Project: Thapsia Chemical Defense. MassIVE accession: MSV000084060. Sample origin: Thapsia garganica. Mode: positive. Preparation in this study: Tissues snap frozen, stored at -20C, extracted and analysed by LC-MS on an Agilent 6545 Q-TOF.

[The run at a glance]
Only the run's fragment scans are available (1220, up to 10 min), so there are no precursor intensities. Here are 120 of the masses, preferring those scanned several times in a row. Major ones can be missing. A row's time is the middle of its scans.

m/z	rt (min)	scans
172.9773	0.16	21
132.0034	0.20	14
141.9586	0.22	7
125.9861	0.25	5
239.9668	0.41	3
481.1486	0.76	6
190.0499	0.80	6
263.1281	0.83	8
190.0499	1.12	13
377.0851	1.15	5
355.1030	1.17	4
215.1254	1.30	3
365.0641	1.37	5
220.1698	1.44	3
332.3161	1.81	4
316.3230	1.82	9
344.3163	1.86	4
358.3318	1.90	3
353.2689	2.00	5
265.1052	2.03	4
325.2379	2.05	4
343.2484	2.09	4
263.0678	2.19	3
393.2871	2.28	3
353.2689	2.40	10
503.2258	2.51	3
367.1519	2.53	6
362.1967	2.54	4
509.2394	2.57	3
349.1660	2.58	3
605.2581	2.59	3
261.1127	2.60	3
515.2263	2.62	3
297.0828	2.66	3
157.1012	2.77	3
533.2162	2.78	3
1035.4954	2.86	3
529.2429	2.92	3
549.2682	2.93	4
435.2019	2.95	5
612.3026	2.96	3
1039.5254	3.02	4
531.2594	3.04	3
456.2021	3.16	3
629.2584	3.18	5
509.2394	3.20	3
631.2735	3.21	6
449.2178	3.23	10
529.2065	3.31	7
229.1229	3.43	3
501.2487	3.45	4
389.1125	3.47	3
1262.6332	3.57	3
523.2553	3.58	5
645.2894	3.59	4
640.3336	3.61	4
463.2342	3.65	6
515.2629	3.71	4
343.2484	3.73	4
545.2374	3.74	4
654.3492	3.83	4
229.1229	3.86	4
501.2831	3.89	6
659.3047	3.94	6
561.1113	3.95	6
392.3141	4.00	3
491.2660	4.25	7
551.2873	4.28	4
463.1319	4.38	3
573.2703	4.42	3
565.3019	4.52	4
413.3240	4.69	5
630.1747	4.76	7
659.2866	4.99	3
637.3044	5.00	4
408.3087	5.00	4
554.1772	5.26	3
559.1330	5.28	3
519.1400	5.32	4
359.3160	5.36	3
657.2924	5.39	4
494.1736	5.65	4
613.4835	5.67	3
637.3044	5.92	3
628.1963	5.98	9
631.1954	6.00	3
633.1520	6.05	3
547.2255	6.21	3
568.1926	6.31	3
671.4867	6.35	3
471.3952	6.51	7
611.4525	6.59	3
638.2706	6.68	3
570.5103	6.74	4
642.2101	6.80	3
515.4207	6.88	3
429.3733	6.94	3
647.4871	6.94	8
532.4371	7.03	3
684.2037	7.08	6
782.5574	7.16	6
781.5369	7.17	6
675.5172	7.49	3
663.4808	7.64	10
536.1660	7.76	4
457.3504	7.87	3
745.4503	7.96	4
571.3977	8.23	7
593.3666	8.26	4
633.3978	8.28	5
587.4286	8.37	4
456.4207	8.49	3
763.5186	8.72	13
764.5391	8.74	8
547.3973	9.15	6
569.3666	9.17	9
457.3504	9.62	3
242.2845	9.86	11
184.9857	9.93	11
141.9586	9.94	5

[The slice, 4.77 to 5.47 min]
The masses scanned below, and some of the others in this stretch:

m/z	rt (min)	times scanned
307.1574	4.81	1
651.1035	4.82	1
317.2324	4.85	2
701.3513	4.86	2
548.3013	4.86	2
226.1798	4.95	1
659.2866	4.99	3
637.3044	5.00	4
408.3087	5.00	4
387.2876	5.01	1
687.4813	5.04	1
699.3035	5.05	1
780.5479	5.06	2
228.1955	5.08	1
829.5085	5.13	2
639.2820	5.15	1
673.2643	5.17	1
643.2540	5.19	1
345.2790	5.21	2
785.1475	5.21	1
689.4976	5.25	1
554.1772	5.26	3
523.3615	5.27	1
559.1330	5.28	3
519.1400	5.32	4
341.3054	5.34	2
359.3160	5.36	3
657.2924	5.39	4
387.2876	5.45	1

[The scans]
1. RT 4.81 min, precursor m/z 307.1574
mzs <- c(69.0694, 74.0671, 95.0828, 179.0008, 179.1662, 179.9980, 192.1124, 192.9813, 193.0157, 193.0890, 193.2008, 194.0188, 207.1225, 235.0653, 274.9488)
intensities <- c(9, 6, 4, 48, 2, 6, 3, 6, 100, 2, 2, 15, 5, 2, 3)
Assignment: Low-mass fragments fit 69.0694 C5H9+. Ranked ion formulas (unconfirmed): C14H27O5S+, score 0.10. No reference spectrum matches.

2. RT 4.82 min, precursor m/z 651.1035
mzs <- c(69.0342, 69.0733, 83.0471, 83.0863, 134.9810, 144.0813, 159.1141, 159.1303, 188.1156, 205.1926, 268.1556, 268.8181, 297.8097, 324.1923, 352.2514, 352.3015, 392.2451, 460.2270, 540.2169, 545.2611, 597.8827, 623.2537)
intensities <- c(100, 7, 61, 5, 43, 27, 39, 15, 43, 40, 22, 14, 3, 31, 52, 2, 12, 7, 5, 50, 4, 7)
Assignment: Low-mass fragments fit 144.0813 C10H10N+, 69.0342 C4H5O+. Formula: undetermined. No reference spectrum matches.

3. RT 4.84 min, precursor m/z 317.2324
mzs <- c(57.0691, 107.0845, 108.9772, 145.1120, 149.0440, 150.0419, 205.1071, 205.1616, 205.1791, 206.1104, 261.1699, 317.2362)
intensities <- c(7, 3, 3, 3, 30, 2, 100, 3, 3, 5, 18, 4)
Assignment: Precursor loses C4H8 to 261.1699. Low-mass fragments fit 57.0691 C4H9+. Formula: undetermined. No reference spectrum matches.

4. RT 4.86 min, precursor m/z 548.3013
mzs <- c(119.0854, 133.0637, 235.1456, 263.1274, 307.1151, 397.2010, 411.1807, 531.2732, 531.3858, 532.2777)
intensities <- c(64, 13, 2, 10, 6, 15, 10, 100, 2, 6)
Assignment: C33H42NO6+; most likely C33H38O6 as [M+NH4]+. No structure assigned.
Peak assignments: 531.2732 C33H39O6+ loss of NH3; 411.1807 C24H27O6+; 397.2010 C24H29O5+; 307.1151 C16H19O6+; 263.1274 C15H19O4+; 133.0637 C9H9O+; 119.0854 C9H11+

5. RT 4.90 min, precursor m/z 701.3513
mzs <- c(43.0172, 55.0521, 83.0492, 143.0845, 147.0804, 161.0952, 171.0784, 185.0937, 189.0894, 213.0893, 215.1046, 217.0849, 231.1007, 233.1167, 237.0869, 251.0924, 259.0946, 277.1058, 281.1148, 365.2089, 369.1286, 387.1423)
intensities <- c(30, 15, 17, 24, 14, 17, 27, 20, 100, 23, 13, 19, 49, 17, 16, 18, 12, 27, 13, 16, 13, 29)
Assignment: Tentative composition C36H54NaO12+. This scan alone may not settle the call.
Peak assignments: 251.0924 C13H15O5+; 237.0869 C14H14NaO2+; 233.1167 C14H17O3+; 231.1007 C14H15O3+; 217.0849 C13H13O3+; 185.0937 C11H14NaO+; 171.0784 C10H12NaO+; 161.0952 C11H13O+; 147.0804 C10H11O+; 143.0845 C11H11+; 83.0492 C5H7O+; 43.0172 C2H3O+

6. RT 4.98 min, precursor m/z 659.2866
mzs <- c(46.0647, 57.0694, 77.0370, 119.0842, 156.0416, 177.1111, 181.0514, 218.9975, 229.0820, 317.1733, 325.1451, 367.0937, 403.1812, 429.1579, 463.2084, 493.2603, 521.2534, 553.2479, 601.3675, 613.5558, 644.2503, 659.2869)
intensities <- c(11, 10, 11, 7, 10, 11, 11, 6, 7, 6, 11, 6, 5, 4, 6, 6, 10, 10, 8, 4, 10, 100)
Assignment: Tentative composition C33H50NaO8P2+. Another ion of the same compound would help confirm this.
Peak assignments: 659.2869 precursor; 156.0416 C7H8O4+•; 119.0842 C9H11+; 57.0694 C4H9+

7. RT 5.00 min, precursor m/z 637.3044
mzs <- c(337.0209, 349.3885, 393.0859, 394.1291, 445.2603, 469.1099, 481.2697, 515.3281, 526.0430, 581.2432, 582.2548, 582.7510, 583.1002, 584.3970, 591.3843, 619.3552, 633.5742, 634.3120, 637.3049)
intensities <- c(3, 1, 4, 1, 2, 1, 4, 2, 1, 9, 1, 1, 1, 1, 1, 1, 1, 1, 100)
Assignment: Tentative composition C23H46N6NaO13+. This scan alone may not settle the call.
Chance of each structure for C23H46N6O13 [M+Na]+: Neomycin, NCC1OC(OC2C(CO)OC(OC3C(O)C(N)CC(N)C3OC3OC(CN)C(O)C(O)C3N)C2O)C(N)C(O)C1O, p=19%; not listed, p=81%
Peak assignments: 637.3049 precursor; 582.2548 C20H41N5NaO13+ loss of C3H5N; 469.1099 C11H22N6NaO13+

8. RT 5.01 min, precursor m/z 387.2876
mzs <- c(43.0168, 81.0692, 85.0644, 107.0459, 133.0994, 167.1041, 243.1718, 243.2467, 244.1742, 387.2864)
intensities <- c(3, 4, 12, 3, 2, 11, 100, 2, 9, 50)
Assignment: Tentative composition C23H40NaO3+.
Peak assignments: 387.2864 precursor; 243.1718 C15H24NaO+; 167.1041 C8H16NaO2+; 85.0644 C5H9O+

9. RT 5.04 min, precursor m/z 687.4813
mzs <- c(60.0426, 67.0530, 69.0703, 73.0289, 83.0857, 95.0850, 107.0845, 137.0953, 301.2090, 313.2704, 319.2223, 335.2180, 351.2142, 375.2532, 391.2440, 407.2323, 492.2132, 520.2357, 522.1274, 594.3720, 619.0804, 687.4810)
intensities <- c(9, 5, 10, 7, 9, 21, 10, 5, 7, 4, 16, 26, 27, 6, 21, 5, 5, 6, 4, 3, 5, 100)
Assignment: Low-mass fragments fit 95.0850 C7H11+, 83.0857 C6H11+, 73.0289 C3H5O2+, 69.0703 C5H9+. Formula: undetermined. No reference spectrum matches.

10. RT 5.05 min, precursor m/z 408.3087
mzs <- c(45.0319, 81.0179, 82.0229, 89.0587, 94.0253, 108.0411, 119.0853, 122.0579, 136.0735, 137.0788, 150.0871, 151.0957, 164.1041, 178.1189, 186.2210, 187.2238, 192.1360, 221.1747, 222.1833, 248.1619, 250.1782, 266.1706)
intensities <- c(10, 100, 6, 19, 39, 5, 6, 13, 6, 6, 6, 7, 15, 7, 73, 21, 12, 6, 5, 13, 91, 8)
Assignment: Low-mass fragments fit 119.0853 C9H11+, 89.0587 C4H9O2+. Ranked ion formulas (unconfirmed): C24H42NO4+, score 0.32. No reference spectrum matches.

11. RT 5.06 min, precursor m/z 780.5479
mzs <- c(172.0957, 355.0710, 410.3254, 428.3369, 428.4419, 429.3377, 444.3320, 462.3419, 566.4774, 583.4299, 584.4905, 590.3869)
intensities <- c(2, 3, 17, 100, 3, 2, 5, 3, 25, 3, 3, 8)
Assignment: A weak lead: Hex2Cer 28:0;O2, C40H77NO13, [M+H]+.
Peak assignments: 590.3869 C30H56NO10+; 566.4774 C34H64NO5+; 444.3320 C24H46NO6+; 428.3369 C24H46NO5+; 410.3254 C24H44NO4+

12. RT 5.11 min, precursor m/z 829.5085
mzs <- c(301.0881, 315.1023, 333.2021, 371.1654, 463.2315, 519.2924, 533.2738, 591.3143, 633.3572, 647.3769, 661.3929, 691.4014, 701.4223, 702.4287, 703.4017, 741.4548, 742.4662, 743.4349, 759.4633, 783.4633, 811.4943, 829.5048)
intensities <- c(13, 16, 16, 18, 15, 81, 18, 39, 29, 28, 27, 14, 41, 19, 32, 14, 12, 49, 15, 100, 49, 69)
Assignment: Precursor loses H2O to 811.4943, C2H6O to 783.4633. Formula: undetermined. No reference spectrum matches.

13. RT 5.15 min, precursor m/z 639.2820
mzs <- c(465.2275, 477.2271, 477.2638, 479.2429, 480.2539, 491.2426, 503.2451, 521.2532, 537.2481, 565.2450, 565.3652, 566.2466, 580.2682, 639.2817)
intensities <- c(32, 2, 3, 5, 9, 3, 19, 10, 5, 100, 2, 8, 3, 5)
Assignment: Tentative composition C36H39N4O7+.
Peak assignments: 639.2817 precursor; 565.2450 C33H33N4O5+ loss of C3H6O2; 537.2481 C32H33N4O4+; 480.2539 C32H34NO3+

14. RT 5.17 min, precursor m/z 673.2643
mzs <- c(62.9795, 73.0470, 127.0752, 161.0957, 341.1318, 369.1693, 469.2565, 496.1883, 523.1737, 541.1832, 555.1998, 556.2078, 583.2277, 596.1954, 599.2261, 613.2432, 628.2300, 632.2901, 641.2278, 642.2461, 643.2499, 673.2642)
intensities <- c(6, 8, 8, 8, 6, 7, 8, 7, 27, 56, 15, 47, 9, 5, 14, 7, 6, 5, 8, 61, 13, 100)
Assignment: Precursor loses C2H4O2 to 613.2432. Ranked ion formulas (unconfirmed): C38H41O11+, score 0.29. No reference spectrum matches.

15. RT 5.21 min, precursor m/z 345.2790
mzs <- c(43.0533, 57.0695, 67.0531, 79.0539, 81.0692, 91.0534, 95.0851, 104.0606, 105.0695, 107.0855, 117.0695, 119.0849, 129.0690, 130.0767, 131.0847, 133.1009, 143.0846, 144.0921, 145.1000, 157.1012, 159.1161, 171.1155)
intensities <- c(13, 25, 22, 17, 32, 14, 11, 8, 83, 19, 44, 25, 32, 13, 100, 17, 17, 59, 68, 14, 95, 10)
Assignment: Tentative composition C23H37O2+.
Peak assignments: 171.1155 C13H15+; 159.1161 C12H15+; 157.1012 C12H13+; 145.1000 C11H13+; 144.0921 C11H12+•; 143.0846 C11H11+; 133.1009 C10H13+; 131.0847 C10H11+; 130.0767 C10H10+•; 129.0690 C10H9+; 119.0849 C9H11+; 117.0695 C9H9+; 107.0855 C8H11+; 105.0695 C8H9+; 95.0851 C7H11+; 91.0534 C7H7+; 81.0692 C6H9+; 79.0539 C6H7+; 67.0531 C5H7+; 57.0695 C4H9+; 43.0533 C3H7+

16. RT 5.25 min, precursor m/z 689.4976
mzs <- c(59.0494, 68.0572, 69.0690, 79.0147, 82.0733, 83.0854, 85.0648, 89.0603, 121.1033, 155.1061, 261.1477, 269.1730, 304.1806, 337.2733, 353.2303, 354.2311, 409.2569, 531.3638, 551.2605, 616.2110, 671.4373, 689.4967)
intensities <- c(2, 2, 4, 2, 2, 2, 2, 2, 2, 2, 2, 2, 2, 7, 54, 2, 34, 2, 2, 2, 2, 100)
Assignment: Tentative composition C39H70NaO8+.
Peak assignments: 689.4967 precursor; 531.3638 C30H52NaO6+; 337.2733 C21H37O3+; 69.0690 C5H9+

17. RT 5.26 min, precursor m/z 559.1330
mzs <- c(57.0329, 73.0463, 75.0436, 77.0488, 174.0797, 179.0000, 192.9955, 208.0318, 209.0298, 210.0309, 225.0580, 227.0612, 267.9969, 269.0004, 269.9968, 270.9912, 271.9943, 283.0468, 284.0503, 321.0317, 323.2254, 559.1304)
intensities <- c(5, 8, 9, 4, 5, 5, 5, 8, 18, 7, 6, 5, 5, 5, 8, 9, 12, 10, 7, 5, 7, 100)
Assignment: Low-mass fragments fit 75.0436 C3H7O2+, 57.0329 C3H5O+. Formula: undetermined. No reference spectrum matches.

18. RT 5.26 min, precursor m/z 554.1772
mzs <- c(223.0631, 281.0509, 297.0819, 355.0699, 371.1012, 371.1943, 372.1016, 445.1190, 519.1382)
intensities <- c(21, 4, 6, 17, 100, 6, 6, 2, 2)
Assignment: Likely siloxane background ion.

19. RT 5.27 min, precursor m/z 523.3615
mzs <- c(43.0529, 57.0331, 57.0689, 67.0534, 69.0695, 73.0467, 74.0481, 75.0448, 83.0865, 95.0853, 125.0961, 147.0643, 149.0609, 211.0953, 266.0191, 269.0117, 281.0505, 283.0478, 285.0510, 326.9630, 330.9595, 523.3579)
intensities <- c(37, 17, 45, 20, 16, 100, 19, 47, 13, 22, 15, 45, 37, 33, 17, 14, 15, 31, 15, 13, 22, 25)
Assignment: Low-mass fragments fit 95.0853 C7H11+, 83.0865 C6H11+, 75.0448 C3H7O2+, 69.0695 C5H9+, 57.0689 C4H9+, 57.0331 C3H5O+, 43.0529 C3H7+. Formula: undetermined. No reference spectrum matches.

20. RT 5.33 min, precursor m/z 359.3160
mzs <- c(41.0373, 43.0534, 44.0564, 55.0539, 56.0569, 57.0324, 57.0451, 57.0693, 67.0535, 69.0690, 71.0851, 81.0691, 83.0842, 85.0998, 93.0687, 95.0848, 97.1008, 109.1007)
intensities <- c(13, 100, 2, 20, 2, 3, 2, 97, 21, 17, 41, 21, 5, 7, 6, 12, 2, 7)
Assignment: C21H43O4+; most likely C21H42O4 as [M+H]+. No structure assigned. Class: Glycerolipids.
Peak assignments: 109.1007 C8H13+; 95.0848 C7H11+; 93.0687 C7H9+; 85.0998 C6H13+; 83.0842 C6H11+; 81.0691 C6H9+; 71.0851 C5H11+; 69.0690 C5H9+; 67.0535 C5H7+; 57.0693 C4H9+; 55.0539 C4H7+; 43.0534 C3H7+; 41.0373 C3H5+

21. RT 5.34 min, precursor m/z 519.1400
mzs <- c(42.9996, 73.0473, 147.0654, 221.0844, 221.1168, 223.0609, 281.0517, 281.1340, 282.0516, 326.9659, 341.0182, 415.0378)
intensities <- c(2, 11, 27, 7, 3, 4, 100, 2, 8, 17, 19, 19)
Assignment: Likely siloxane background ion.

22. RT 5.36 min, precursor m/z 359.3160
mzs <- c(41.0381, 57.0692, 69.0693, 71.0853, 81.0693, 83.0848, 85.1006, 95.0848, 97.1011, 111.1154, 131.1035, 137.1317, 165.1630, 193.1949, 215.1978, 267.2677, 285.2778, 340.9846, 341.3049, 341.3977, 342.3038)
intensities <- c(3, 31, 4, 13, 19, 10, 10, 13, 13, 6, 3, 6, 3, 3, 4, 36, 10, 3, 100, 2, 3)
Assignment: Level 3: C21H42O4 | [M+H]+ | MG 18:0 or isomer. (monoacylglycerol).
Peak assignments: 341.3049 C21H41O3+ loss of H2O; 285.2778 C18H37O2+ loss of C3H6O2; 267.2677 C18H35O+ loss of C3H8O3; 165.1630 C12H21+; 137.1317 C10H17+; 111.1154 C8H15+; 97.1011 C7H13+; 95.0848 C7H11+; 85.1006 C6H13+; 83.0848 C6H11+; 81.0693 C6H9+; 71.0853 C5H11+; 69.0693 C5H9+; 57.0692 C4H9+

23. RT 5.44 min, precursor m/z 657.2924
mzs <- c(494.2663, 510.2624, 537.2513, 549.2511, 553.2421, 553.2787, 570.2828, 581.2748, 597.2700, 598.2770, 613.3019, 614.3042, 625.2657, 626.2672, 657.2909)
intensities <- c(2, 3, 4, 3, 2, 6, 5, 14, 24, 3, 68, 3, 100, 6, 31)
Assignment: Tentative composition C36H41N4O8+. This scan alone may not settle the call.
Peak assignments: 657.2909 precursor; 625.2657 C35H37N4O7+ loss of CH4O; 613.3019 C35H41N4O6+ loss of CO2; 597.2700 C34H37N4O6+ loss of C2H4O2; 581.2748 C34H37N4O5+ loss of C2H4O3

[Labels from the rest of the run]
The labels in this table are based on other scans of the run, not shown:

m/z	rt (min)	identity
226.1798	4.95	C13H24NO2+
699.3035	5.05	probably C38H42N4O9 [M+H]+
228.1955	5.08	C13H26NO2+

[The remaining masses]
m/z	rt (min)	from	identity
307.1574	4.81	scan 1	unlabelled
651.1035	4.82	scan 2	unlabelled
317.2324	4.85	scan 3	unlabelled
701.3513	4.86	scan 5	tentatively C36H54NaO12+
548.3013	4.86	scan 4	probably C33H38O6 [M+NH4]+
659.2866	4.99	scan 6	tentatively C33H50NaO8P2+
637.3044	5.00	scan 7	tentatively C23H46N6NaO13+
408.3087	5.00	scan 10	unlabelled
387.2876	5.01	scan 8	tentatively C23H40NaO3+
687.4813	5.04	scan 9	unlabelled
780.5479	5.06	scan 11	tentatively Hex2Cer 28:0;O2, C40H77NO13 [M+H]+
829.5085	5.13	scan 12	unlabelled
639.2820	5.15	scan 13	tentatively C36H39N4O7+
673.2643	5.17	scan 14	unlabelled
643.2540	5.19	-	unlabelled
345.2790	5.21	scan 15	tentatively C23H37O2+
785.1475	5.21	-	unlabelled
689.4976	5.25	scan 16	tentatively C39H70NaO8+
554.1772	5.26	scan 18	probably a siloxane background ion
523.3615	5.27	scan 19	unlabelled
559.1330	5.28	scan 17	unlabelled
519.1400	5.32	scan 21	probably a siloxane background ion
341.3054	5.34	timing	probably [M+H-H2O]+ of the molecule that gives 359.3160 (tentatively MG 18:0 or an isomer)
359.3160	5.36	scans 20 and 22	tentatively MG 18:0 or an isomer, C21H42O4 [M+H]+
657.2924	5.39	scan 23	tentatively C36H41N4O8+
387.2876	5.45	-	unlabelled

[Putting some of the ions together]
- At 5.36 min, 2 masses probably come from one molecule, tentatively MG 18:0 or an isomer (C21H42O4): 359.3160 [M+H]+ and 341.3054 [M+H-H2O]+.